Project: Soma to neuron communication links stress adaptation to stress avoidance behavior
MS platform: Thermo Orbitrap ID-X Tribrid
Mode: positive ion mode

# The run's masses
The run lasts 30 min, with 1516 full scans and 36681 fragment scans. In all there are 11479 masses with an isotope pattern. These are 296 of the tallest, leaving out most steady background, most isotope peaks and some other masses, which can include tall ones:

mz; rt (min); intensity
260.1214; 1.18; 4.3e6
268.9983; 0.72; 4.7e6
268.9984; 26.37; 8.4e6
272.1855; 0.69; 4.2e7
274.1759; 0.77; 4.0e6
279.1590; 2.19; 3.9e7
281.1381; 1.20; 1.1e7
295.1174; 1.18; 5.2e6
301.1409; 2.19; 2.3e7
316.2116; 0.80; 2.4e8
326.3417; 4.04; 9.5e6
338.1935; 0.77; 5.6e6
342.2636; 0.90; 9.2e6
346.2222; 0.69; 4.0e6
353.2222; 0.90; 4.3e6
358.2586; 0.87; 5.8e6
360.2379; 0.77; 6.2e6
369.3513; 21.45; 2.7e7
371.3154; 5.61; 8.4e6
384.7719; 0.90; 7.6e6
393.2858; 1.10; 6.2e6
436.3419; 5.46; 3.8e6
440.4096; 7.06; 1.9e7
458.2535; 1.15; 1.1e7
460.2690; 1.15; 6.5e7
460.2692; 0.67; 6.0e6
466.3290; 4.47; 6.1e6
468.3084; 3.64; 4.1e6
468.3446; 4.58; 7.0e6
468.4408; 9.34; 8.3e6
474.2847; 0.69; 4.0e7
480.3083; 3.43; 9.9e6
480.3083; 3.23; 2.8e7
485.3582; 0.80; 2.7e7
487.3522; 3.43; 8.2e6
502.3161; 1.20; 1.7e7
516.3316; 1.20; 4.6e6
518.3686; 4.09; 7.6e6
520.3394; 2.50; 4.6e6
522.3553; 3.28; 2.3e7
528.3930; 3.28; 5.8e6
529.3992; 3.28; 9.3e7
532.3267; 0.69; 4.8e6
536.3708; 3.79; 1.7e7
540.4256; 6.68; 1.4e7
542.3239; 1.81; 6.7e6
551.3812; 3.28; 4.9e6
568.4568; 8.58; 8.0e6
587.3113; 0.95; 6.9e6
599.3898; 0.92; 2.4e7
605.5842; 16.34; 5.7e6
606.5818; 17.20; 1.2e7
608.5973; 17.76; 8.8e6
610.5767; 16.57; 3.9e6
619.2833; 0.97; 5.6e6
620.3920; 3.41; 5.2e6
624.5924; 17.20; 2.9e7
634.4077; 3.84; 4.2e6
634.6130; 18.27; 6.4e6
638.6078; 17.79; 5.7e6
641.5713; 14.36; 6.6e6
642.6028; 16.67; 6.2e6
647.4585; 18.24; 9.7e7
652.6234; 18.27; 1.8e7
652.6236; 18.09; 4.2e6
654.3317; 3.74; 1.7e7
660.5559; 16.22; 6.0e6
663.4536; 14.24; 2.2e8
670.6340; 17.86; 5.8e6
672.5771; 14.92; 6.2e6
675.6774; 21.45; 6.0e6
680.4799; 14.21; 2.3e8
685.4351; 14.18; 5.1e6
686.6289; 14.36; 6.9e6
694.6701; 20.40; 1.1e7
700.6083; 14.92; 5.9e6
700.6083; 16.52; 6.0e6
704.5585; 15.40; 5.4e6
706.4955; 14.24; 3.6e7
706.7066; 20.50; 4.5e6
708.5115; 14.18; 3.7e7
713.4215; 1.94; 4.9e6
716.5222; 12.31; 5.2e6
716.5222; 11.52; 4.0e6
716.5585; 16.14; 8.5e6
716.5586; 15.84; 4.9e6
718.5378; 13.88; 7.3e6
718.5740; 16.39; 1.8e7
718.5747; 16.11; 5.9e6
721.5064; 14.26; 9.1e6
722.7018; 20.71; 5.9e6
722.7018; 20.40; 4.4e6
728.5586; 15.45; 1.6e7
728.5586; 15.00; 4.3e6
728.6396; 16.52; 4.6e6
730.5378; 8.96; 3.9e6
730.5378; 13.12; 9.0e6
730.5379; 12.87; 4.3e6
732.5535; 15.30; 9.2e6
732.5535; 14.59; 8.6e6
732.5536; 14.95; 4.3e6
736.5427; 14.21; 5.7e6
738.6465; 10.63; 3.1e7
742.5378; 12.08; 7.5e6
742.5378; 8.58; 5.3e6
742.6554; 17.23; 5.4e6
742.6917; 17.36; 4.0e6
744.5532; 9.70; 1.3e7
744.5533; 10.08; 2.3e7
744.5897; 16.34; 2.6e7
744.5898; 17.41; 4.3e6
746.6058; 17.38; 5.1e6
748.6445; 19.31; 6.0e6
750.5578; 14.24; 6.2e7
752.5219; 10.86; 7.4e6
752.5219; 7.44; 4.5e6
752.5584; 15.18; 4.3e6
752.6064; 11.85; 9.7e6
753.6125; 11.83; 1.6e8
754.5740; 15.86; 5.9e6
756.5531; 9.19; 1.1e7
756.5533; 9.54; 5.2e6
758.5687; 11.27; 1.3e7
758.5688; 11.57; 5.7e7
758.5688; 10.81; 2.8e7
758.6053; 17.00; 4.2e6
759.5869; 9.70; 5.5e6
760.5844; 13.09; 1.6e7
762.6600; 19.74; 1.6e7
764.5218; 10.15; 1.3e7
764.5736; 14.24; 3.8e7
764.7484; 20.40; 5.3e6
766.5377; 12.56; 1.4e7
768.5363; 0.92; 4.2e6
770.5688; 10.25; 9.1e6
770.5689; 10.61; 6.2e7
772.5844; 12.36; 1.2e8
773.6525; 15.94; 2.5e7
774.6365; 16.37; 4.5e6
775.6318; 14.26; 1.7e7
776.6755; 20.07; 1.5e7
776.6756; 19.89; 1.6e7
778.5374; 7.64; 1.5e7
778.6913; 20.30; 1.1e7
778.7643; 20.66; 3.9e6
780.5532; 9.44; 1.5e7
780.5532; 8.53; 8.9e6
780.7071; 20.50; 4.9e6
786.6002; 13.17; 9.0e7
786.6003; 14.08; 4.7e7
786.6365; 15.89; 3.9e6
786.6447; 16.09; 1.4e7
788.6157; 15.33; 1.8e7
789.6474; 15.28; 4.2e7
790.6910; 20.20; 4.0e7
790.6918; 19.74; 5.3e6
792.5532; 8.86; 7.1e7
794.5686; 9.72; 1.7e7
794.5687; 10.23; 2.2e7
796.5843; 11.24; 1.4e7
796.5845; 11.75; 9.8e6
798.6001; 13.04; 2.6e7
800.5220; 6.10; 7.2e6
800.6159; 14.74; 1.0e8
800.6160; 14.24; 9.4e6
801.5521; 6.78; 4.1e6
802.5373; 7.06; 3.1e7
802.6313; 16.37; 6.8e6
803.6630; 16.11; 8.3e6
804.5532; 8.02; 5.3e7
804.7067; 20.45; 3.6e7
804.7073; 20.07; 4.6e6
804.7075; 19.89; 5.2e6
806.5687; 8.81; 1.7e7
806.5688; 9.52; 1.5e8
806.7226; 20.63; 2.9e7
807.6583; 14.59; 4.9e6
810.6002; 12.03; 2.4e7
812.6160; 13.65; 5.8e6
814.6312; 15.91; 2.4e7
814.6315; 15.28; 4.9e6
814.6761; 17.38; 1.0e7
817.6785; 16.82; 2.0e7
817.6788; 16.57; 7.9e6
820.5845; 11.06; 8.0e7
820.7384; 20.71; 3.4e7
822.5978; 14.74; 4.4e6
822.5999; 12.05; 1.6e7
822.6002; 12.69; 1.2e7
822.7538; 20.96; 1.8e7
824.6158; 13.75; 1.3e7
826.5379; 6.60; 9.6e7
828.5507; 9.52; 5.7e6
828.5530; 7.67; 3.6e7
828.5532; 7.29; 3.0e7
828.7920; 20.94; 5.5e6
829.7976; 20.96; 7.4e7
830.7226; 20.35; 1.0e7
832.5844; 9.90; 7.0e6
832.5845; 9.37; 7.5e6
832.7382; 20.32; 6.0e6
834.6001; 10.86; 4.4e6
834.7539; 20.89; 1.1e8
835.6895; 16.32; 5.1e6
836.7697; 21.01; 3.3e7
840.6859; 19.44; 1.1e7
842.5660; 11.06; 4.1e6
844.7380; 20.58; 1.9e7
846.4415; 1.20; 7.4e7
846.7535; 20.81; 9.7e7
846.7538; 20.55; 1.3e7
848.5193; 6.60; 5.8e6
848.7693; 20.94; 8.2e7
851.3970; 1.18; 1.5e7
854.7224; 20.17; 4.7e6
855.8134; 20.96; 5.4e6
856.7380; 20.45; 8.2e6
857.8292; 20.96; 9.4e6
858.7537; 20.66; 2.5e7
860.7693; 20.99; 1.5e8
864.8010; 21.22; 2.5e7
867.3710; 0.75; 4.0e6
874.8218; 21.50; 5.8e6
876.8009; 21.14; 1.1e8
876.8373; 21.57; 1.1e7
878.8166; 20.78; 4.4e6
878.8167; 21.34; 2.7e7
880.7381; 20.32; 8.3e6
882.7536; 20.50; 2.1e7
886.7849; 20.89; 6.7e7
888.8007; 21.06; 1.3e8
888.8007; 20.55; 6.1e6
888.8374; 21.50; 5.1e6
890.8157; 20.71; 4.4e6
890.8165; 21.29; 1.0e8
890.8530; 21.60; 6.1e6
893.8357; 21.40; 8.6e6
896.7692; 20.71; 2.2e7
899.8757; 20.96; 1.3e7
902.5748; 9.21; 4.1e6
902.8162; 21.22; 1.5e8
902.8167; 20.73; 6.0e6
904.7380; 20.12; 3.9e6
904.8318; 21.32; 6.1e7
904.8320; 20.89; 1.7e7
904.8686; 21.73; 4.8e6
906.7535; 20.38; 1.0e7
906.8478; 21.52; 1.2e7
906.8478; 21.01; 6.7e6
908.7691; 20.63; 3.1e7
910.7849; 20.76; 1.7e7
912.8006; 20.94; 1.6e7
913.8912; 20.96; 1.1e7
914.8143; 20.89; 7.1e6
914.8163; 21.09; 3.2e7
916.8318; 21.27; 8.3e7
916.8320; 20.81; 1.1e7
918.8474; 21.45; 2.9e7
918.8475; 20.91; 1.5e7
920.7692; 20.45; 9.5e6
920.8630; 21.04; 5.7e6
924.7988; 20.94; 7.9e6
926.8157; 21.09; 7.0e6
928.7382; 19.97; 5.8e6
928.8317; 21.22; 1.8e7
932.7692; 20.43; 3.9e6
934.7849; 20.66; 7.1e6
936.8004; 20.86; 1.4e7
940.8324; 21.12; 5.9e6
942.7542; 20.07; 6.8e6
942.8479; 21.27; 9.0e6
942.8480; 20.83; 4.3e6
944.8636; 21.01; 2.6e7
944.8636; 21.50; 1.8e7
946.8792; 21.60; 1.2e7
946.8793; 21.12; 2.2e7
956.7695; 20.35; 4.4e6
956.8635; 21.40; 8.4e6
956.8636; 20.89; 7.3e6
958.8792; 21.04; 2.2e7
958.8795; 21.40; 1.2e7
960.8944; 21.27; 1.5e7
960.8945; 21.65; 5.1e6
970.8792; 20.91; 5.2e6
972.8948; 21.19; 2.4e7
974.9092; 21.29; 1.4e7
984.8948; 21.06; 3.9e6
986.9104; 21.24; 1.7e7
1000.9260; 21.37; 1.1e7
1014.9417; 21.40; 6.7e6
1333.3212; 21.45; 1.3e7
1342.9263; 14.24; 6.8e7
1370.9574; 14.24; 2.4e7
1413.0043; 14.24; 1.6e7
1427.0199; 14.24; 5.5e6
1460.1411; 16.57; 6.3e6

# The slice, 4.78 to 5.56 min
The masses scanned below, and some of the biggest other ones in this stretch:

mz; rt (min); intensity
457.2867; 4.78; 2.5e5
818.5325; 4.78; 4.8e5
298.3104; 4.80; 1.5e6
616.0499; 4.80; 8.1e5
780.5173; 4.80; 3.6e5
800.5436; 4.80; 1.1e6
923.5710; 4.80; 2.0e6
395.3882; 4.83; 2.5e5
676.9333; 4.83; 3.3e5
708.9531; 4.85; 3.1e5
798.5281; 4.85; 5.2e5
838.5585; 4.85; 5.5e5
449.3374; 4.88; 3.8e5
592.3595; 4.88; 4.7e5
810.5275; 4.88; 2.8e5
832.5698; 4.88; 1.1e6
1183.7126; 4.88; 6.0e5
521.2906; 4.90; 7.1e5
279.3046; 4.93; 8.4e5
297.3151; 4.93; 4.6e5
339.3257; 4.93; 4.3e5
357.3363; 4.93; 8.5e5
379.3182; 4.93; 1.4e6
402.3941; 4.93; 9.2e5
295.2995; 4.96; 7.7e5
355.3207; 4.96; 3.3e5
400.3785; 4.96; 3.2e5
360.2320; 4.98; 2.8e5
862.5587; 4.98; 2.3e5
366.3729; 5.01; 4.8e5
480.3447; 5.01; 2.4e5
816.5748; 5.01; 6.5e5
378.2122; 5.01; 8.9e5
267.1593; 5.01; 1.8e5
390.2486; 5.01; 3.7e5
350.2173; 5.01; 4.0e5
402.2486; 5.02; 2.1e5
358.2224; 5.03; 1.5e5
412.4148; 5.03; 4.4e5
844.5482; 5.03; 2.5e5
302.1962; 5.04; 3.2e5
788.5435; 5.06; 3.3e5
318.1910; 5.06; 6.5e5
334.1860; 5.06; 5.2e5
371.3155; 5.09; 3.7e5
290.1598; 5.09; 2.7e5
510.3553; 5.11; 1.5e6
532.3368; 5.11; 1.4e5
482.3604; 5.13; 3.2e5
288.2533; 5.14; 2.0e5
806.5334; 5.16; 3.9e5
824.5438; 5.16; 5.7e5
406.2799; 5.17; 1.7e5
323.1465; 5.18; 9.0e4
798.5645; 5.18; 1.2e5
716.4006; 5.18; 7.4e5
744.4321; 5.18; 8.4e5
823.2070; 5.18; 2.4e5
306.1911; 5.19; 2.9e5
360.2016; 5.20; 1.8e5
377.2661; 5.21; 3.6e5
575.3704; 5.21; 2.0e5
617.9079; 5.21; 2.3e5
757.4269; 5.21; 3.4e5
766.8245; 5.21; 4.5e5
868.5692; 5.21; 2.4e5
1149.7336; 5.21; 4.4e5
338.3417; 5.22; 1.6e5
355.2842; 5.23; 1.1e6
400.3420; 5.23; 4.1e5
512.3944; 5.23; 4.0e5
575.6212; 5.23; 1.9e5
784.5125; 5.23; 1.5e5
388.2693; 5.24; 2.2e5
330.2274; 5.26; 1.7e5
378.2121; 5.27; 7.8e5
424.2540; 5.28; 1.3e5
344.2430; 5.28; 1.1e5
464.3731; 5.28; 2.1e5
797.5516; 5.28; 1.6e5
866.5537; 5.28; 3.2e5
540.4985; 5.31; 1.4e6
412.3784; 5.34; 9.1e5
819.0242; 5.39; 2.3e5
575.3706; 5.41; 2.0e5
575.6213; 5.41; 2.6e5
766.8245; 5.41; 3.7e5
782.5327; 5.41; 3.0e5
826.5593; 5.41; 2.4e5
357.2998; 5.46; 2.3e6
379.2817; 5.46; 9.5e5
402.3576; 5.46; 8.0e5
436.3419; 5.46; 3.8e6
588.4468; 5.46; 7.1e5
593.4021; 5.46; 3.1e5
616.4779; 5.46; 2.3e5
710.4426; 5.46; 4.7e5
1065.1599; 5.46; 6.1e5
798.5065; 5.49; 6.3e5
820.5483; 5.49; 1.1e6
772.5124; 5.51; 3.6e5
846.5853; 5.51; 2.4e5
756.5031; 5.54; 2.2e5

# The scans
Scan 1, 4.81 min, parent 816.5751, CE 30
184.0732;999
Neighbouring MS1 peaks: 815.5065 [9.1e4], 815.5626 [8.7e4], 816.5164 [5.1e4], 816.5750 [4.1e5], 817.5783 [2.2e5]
Best ion formula, uncertain: C44H83NO10P+. (p = 0.81). Class: Glycerophospholipids.
Assigned peaks:
184.0732 = C5H15NO4P+

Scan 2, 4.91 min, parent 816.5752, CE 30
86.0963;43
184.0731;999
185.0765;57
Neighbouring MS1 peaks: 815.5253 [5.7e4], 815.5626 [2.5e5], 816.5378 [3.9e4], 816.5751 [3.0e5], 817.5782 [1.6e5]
Probably PC 36:3;O2, C44H82NO10P, as [M+H]+. (p = 0.80).
Assigned peaks:
86.0963 = C5H12N+
184.0731 = C5H15NO4P+

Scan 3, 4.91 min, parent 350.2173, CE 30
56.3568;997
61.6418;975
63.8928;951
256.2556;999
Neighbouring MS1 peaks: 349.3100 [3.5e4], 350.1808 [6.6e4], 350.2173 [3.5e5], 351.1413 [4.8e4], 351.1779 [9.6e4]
Best ion formula, uncertain: C16H32NO7+. A better scan would help confirm this. Much of the strong signal is not assigned to this ion.

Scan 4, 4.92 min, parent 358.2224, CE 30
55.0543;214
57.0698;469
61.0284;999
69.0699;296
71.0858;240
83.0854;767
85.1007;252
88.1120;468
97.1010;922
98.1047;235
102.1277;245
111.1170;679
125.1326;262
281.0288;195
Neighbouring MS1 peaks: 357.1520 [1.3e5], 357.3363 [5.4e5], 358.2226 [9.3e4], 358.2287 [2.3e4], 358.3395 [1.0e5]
Best ion formula, uncertain: C18H32NO6+. A better scan would help confirm this. (p = 0.88) The spectrum may be mixed.
Assigned peaks:
55.0543 = C4H7+
57.0698 = C4H9+
61.0284 = C2H5O2+
69.0699 = C5H9+
71.0858 = C5H11+
83.0854 = C6H11+
85.1007 = C6H13+
88.1120 = C5H14N+
97.1010 = C7H13+
102.1277 = C6H16N+
111.1170 = C8H15+
125.1326 = C9H17+

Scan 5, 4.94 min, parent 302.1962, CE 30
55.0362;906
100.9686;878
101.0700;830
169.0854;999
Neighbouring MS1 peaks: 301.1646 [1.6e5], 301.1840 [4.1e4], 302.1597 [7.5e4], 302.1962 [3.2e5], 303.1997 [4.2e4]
Composition C15H28NO5+; not identified further. A better scan would help confirm this. Much of the strong signal is not assigned to this ion.

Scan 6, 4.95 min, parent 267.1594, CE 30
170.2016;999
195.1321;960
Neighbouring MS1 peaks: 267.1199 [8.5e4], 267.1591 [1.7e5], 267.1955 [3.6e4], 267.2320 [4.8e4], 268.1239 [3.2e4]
Composition C15H23O4+; not identified further. A better scan would help confirm this. The spectrum may be mixed.

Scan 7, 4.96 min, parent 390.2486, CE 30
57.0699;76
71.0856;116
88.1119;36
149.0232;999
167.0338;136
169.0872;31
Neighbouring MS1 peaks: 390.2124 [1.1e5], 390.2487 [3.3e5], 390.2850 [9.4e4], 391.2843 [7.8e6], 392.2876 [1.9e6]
Fragments with one fitting formula: 71.0856 C5H11+, 57.0699 C4H9+.

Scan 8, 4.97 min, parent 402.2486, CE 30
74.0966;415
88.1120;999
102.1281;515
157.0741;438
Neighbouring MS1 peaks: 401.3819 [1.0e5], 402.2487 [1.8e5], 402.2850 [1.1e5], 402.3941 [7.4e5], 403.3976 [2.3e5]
Best ion formula, uncertain: C20H36NO7+. Another ion of the same compound would help confirm this. (p = 0.61) The spectrum may be mixed.
Assigned peaks:
74.0966 = C4H12N+
88.1120 = C5H14N+
102.1281 = C6H16N+

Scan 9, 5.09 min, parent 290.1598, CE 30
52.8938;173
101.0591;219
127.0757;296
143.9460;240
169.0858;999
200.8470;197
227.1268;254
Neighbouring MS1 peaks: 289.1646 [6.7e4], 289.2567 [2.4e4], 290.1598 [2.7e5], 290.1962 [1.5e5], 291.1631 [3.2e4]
Composition C13H24NO6+; not identified further. (p = 0.95).
Assigned peaks:
101.0591 = C5H9O2+ loss of C8H15NO4
127.0757 = C7H11O2+ loss of C6H13NO4
169.0858 = C9H13O3+ loss of C4H11NO3
227.1268 = C12H19O4+ loss of CH5NO2

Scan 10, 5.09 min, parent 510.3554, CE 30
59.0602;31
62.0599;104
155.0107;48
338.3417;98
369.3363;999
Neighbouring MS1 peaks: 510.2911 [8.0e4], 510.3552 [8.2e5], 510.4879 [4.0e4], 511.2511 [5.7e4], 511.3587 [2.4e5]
Lipid: LPE 20:0 (C25H52NO7P, [M+H]+). The spectrum gives chain length, not branching or attachment site.
Assigned peaks:
62.0599 = C2H8NO+
155.0107 = C3H8O5P+
338.3417 = C22H44NO+ loss of C3H9O6P
369.3363 = C23H45O3+ loss of C2H8NO4P

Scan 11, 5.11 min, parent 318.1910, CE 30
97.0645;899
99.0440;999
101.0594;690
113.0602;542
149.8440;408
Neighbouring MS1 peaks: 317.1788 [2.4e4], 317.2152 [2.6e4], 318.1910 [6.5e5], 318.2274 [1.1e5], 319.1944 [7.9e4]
Composition C15H28NO6+; not identified further. (p = 0.94).
Assigned peaks:
97.0645 = C6H9O+
99.0440 = C5H7O2+
101.0594 = C5H9O2+
113.0602 = C6H9O2+

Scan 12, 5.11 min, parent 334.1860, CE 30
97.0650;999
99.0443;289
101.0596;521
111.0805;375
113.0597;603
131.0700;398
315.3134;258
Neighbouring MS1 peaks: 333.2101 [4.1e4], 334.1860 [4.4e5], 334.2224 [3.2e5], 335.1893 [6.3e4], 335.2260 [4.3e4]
Composition C15H28NO7+; not identified further. (p = 0.97).
Assigned peaks:
97.0650 = C6H9O+
99.0443 = C5H7O2+
101.0596 = C5H9O2+
111.0805 = C7H11O+
113.0597 = C6H9O2+
131.0700 = C6H11O3+

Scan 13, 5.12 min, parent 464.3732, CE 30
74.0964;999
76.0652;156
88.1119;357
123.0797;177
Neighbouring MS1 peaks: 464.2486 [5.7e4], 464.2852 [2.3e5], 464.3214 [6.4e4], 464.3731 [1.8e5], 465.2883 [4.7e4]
Composition C28H50NO4+; not identified further. (p = 0.92).
Assigned peaks:
74.0964 = C4H12N+
88.1119 = C5H14N+
123.0797 = C8H11O+

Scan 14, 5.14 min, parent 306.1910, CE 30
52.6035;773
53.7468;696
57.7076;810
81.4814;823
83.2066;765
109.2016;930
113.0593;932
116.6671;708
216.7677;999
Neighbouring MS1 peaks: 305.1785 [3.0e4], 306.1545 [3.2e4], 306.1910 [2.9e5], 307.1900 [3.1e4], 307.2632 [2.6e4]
Composition C14H28NO6+; not identified further. A better scan would help confirm this. Much of the strong signal is not assigned to this ion.

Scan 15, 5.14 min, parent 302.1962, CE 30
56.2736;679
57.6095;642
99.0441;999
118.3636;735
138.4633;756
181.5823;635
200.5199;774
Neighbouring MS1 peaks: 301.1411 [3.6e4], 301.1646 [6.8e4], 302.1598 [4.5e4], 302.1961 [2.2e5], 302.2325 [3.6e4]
Composition C15H28NO5+; not identified further. A better scan would help confirm this. Much of the strong signal is not assigned to this ion.

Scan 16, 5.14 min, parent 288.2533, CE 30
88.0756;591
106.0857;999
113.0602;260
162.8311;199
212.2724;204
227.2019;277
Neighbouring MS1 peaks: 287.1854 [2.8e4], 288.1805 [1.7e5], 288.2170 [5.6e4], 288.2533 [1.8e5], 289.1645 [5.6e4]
Lauryl diethanolamide, CCCCCCCCCCCC(=O)N(CCO)CCO or a close isomer (C16H33NO3, [M+H]+). (p = 0.96). Class: Fatty Acyls.
Assigned peaks:
88.0756 = C4H10NO+
106.0857 = C4H12NO2+ loss of C12H22O
113.0602 = C6H9O2+
Chance of each structure for C16H33NO3 [M+H]+:
Lauryl diethanolamide, CCCCCCCCCCCC(=O)N(CCO)CCO (15%)
not listed (85%)

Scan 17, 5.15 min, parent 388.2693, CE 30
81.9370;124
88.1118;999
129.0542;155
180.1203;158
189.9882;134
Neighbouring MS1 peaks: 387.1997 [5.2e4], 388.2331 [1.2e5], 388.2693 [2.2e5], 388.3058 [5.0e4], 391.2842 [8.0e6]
Best ion formula, uncertain: C20H38NO6+. A better scan would help confirm this. (p = 0.88) The spectrum may be mixed.
Assigned peaks:
129.0542 = C6H9O3+

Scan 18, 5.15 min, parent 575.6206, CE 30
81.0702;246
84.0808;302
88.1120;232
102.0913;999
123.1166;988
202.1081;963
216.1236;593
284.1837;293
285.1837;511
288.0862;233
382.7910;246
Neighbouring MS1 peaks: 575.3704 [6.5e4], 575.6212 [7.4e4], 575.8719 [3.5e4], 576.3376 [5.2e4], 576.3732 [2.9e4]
Fragments with one fitting formula: 123.1166 C9H15+, 102.0913 C5H12NO+, 88.1120 C5H14N+, 84.0808 C5H10N+, 81.0702 C6H9+. The spectrum may be mixed.

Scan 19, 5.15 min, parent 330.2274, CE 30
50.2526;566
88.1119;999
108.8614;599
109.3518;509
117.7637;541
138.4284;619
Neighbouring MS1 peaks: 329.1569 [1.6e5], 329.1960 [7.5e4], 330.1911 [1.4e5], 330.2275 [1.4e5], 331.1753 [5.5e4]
Composition C17H32NO5+; not identified further. A better scan would help confirm this. Much of the strong signal is not assigned to this ion. The spectrum may be mixed.

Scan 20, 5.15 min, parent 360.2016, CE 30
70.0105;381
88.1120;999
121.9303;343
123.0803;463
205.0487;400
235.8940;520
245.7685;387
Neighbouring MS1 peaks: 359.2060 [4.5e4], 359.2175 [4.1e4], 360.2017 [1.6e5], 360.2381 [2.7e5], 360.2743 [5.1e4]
Best ion formula, uncertain: C17H30NO7+. A better scan would help confirm this. Much of the strong signal is not assigned to this ion. The spectrum may be mixed.

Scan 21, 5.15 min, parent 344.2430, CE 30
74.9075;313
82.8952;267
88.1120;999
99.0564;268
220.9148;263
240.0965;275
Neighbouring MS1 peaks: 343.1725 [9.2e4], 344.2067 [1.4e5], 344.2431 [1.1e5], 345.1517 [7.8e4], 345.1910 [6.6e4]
Composition C18H34NO5+; not identified further. A better scan would help confirm this. Much of the strong signal is not assigned to this ion. The spectrum may be mixed.

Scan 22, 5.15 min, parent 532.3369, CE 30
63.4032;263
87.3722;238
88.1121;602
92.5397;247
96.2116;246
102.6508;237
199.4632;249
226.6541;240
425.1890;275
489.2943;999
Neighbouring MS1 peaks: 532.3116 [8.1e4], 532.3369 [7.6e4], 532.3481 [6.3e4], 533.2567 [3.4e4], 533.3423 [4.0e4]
Comes out with scan 10, and the two masses fit one molecule, C25H52NO7P, as [M+H]+ there and [M+Na]+ here. So this ion is probably C25H52NNaO7P+.

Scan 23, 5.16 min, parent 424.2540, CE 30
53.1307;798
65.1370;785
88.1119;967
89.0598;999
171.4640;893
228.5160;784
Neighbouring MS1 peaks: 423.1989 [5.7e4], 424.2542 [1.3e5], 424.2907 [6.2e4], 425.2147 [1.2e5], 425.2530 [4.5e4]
Best ion formula, uncertain: C19H38NO9+. Another ion of the same compound would help confirm this. Much of the strong signal is not assigned to this ion.

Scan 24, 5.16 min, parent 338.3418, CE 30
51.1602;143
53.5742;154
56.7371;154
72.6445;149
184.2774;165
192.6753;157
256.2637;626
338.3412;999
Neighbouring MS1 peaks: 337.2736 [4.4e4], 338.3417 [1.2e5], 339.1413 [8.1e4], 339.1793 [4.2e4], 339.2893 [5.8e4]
Composition C22H44NO+; not identified further. A better scan would help confirm this.

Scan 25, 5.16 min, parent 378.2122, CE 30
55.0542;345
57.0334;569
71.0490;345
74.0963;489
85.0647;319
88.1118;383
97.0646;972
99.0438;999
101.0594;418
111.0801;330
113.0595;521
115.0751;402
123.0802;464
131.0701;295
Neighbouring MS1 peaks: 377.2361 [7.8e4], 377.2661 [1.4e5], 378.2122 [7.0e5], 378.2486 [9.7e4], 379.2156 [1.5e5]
Composition C17H32NO8+; not identified further. (p = 0.91).
Assigned peaks:
55.0542 = C4H7+
57.0334 = C3H5O+
71.0490 = C4H7O+
85.0647 = C5H9O+
97.0646 = C6H9O+
99.0438 = C5H7O2+
101.0594 = C5H9O2+
111.0801 = C7H11O+
113.0595 = C6H9O2+
115.0751 = C6H11O2+
123.0802 = C8H11O+
131.0701 = C6H11O3+

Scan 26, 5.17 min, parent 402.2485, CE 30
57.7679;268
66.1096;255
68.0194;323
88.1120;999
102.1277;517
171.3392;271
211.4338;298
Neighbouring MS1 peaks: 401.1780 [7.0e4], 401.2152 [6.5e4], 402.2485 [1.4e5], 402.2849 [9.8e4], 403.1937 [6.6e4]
Best ion formula, uncertain: C20H36NO7+. Another ion of the same compound would help confirm this. (p = 0.63) The spectrum may be mixed.
Assigned peaks:
88.1120 = C5H14N+
102.1277 = C6H16N+

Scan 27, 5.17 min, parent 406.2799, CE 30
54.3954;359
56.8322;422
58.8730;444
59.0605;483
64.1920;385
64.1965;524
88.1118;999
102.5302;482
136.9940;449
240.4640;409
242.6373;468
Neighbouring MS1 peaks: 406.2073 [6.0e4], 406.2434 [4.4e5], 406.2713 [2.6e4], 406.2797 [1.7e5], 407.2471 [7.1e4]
Best ion formula, uncertain: C20H40NO7+. A better scan would help confirm this. Much of the strong signal is not assigned to this ion. The spectrum may be mixed.

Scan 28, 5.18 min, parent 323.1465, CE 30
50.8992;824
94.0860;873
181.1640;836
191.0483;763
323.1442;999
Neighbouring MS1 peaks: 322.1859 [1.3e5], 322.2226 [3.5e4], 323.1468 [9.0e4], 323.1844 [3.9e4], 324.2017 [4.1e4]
Composition C15H24NaO6+; not identified further. Another ion of the same compound would help confirm this. Much of the strong signal is not assigned to this ion. The spectrum may be mixed.

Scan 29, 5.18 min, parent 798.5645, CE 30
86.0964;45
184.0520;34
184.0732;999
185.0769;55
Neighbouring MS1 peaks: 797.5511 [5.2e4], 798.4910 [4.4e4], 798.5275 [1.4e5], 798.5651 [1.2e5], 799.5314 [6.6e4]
Ion C44H81NO9P+, likely [M+H]+ of C44H80NO9P; structure open. (p = 0.91). Class: Glycerophospholipids.
Assigned peaks:
86.0964 = C5H12N+
184.0732 = C5H15NO4P+

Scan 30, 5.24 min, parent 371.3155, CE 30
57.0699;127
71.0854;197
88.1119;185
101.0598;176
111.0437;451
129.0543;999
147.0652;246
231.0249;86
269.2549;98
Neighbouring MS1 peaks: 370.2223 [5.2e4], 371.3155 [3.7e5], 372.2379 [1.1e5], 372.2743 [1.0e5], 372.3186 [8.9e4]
Di(2-ethylhexyl) adipate, C22H42O4, [M+H]+, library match (level 2). SMILES CCCCC(CC)COC(=O)CCCCC(=O)OCC(CC)CCCC A positional isomer or stereoisomer could give the same spectrum. Belongs to Lipids and lipid-like molecules / Fatty Acyls.
Assigned peaks:
57.0699 = C4H9+
71.0854 = C5H11+
101.0598 = C5H9O2+
111.0437 = C6H7O2+
129.0543 = C6H9O3+
147.0652 = C6H11O4+

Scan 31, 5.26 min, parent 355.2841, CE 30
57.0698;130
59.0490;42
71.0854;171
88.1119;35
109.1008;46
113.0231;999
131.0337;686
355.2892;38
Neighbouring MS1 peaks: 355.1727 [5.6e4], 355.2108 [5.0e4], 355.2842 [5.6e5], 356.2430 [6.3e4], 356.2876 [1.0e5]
Ion C21H39O4+, likely [M+H]+ of C21H38O4; structure open. (p = 0.97). Class: Fatty Acyls.
Assigned peaks:
57.0698 = C4H9+
59.0490 = C3H7O+
71.0854 = C5H11+
109.1008 = C8H13+
113.0231 = C5H5O3+
131.0337 = C5H7O4+

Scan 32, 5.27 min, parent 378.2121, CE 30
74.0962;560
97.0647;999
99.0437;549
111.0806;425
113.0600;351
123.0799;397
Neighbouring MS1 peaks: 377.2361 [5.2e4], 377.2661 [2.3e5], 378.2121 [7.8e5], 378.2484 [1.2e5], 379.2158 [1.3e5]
Composition C17H32NO8+; not identified further. (p = 0.91).
Assigned peaks:
97.0647 = C6H9O+
99.0437 = C5H7O2+
111.0806 = C7H11O+
113.0600 = C6H9O2+
123.0799 = C8H11O+

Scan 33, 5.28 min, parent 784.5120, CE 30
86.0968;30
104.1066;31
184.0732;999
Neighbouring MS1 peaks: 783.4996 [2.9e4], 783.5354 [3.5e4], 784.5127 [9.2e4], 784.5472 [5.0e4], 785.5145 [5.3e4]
Composition C42H75NO10P+; not identified further. (p = 0.90). Class: Glycerophospholipids.
Assigned peaks:
184.0732 = C5H15NO4P+

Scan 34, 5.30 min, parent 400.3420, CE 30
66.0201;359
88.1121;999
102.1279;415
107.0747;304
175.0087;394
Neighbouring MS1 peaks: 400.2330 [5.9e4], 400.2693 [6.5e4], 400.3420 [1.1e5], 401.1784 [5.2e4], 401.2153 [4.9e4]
Composition C23H46NO4+; not identified further. (p = 1.00).
Assigned peaks:
88.1121 = C5H14N+
102.1279 = C6H16N+

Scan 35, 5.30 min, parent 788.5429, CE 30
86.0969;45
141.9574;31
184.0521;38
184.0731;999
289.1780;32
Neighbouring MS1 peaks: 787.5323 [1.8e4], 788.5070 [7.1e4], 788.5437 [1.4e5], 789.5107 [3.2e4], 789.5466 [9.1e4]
Ion C42H79NO10P+, likely [M+H]+ of C42H78NO10P; structure open. (p = 0.91). Class: Glycerophospholipids.
Assigned peaks:
86.0969 = C5H12N+
184.0731 = C5H15NO4P+

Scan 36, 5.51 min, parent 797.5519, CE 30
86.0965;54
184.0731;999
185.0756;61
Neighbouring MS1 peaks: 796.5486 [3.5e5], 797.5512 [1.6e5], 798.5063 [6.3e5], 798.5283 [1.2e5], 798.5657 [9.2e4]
Probably PC 36:5;O, C44H78NO9P, as [M+H]+. The selected precursor is its M+1 isotope peak. (p = 0.80)

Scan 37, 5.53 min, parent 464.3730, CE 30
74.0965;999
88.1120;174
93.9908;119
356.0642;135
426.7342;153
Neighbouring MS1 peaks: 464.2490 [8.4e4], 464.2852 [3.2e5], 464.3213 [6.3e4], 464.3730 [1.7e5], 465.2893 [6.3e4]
Best ion formula, uncertain: C28H50NO4+. (p = 0.72) The spectrum may be mixed.
Assigned peaks:
74.0965 = C4H12N+
88.1120 = C5H14N+

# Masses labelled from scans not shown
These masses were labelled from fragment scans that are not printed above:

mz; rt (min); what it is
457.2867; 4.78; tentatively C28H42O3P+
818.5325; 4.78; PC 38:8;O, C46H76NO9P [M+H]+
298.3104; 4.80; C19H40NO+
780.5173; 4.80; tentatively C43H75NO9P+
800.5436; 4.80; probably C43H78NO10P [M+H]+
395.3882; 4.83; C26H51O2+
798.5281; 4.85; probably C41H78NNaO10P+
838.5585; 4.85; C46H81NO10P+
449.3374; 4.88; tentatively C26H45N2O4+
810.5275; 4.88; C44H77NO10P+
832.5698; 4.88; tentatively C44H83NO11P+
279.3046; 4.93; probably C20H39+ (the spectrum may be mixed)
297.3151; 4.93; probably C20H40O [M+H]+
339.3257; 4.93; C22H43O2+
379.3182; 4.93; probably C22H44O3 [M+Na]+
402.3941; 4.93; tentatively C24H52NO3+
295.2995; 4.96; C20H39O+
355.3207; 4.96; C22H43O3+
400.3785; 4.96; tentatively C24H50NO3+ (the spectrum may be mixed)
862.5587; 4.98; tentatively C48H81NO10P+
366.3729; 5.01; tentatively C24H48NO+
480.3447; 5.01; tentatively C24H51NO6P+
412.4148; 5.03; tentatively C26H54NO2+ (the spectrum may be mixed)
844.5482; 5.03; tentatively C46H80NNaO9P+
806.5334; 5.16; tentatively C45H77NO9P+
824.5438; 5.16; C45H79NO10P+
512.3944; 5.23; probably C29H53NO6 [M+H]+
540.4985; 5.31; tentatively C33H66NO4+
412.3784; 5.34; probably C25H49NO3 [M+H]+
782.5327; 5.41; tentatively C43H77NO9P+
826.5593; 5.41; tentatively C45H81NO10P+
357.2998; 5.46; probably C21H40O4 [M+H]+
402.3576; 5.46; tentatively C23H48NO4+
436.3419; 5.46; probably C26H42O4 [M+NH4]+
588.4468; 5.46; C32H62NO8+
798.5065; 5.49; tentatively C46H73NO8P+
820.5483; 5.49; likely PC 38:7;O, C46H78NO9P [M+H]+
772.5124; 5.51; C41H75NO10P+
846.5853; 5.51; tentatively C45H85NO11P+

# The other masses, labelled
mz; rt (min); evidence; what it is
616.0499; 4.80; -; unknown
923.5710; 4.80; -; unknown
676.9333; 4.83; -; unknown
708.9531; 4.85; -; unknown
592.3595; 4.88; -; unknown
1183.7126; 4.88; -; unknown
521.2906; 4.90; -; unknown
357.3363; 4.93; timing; probably [M+H]+ of the molecule that gives 379.3182 (C22H44O3)
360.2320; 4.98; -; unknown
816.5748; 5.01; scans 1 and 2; likely PC 36:3;O2, C44H82NO10P [M+H]+
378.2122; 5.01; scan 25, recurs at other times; C17H32NO8+ (perhaps background, or a peak's tail)
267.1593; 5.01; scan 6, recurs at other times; probably C15H23O4+ (the spectrum may be mixed) (perhaps background, or a peak's tail)
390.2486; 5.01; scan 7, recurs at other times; unknown (perhaps background, or a peak's tail)
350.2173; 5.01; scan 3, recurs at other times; tentatively C16H32NO7+ (the spectrum may be mixed) (perhaps background, or a peak's tail)
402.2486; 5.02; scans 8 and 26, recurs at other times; tentatively C20H36NO7+ (the spectrum may be mixed) (perhaps background, or a peak's tail)
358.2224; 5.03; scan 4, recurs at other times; tentatively C18H32NO6+ (the spectrum may be mixed) (perhaps background, or a peak's tail)
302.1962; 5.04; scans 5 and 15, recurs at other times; probably C15H28NO5+ (the spectrum may be mixed) (perhaps background, or a peak's tail)
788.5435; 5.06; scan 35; probably C42H78NO10P [M+H]+
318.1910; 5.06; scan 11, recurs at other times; C15H28NO6+ (perhaps background, or a peak's tail)
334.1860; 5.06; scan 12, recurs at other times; C15H28NO7+ (perhaps background, or a peak's tail)
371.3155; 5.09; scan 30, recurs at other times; putatively Di(2-ethylhexyl) adipate, C22H42O4 [M+H]+, usually a lab contaminant (perhaps background, or a peak's tail)
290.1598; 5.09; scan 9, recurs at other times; C13H24NO6+ (perhaps background, or a peak's tail)
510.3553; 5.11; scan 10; LPE 20:0, C25H52NO7P [M+H]+
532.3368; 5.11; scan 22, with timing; probably [M+Na]+ of the molecule that gives 510.3553 (LPE 20:0)
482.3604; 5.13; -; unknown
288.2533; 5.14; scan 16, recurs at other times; Lauryl diethanolamide or an isomer, C16H33NO3 [M+H]+, usually a lab contaminant (perhaps background, or a peak's tail)
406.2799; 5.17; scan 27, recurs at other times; tentatively C20H40NO7+ (the spectrum may be mixed) (perhaps background, or a peak's tail)
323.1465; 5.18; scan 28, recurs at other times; probably C15H24NaO6+ (the spectrum may be mixed) (perhaps background, or a peak's tail)
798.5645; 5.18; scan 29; probably C44H80NO9P [M+H]+
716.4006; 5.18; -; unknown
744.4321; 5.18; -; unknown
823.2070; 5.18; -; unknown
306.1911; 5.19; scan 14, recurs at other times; probably C14H28NO6+ (the spectrum may be mixed) (perhaps background, or a peak's tail)
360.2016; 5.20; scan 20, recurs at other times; tentatively C17H30NO7+ (the spectrum may be mixed) (perhaps background, or a peak's tail)
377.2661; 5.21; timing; probably [M+Na]+ of the molecule that gives 355.2842 (C21H38O4)
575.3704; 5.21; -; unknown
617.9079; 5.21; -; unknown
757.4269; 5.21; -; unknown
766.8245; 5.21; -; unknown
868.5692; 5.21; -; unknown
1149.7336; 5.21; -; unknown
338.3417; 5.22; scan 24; probably C22H44NO+
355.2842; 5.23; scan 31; probably C21H38O4 [M+H]+
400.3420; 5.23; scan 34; C23H46NO4+
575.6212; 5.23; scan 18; unknown
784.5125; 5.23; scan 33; C42H75NO10P+
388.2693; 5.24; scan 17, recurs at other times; tentatively C20H38NO6+ (the spectrum may be mixed) (perhaps background, or a peak's tail)
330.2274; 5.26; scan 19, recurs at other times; probably C17H32NO5+ (the spectrum may be mixed) (perhaps background, or a peak's tail)
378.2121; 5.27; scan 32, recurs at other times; C17H32NO8+ (perhaps background, or a peak's tail)
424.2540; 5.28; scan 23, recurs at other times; tentatively C19H38NO9+ (the spectrum may be mixed) (perhaps background, or a peak's tail)
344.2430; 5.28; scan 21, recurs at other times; probably C18H34NO5+ (the spectrum may be mixed) (perhaps background, or a peak's tail)
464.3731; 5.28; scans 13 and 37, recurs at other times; C28H50NO4+ (perhaps background, or a peak's tail)
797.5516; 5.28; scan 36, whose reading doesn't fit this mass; unknown
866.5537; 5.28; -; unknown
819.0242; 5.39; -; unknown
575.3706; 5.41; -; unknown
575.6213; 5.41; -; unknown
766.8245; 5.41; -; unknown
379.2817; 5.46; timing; probably [M+Na]+ of the molecule that gives 357.2998 (C21H40O4)
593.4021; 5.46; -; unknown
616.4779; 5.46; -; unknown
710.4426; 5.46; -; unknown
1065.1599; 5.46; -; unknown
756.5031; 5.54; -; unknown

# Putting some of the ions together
- At 4.93 min, 2 masses probably come from one molecule, C22H44O3: 379.3182 [M+Na]+ and 357.3363 [M+H]+.
- At 5.11 min, 2 masses probably come from one molecule, LPE 20:0 (C25H52NO7P): 510.3553 [M+H]+ and 532.3368 [M+Na]+.
- At 5.23 min, 2 masses probably come from one molecule, C21H38O4: 355.2842 [M+H]+ and 377.2661 [M+Na]+.
- At 5.46 min, 2 masses probably come from one molecule, C21H40O4: 357.2998 [M+H]+ and 379.2817 [M+Na]+.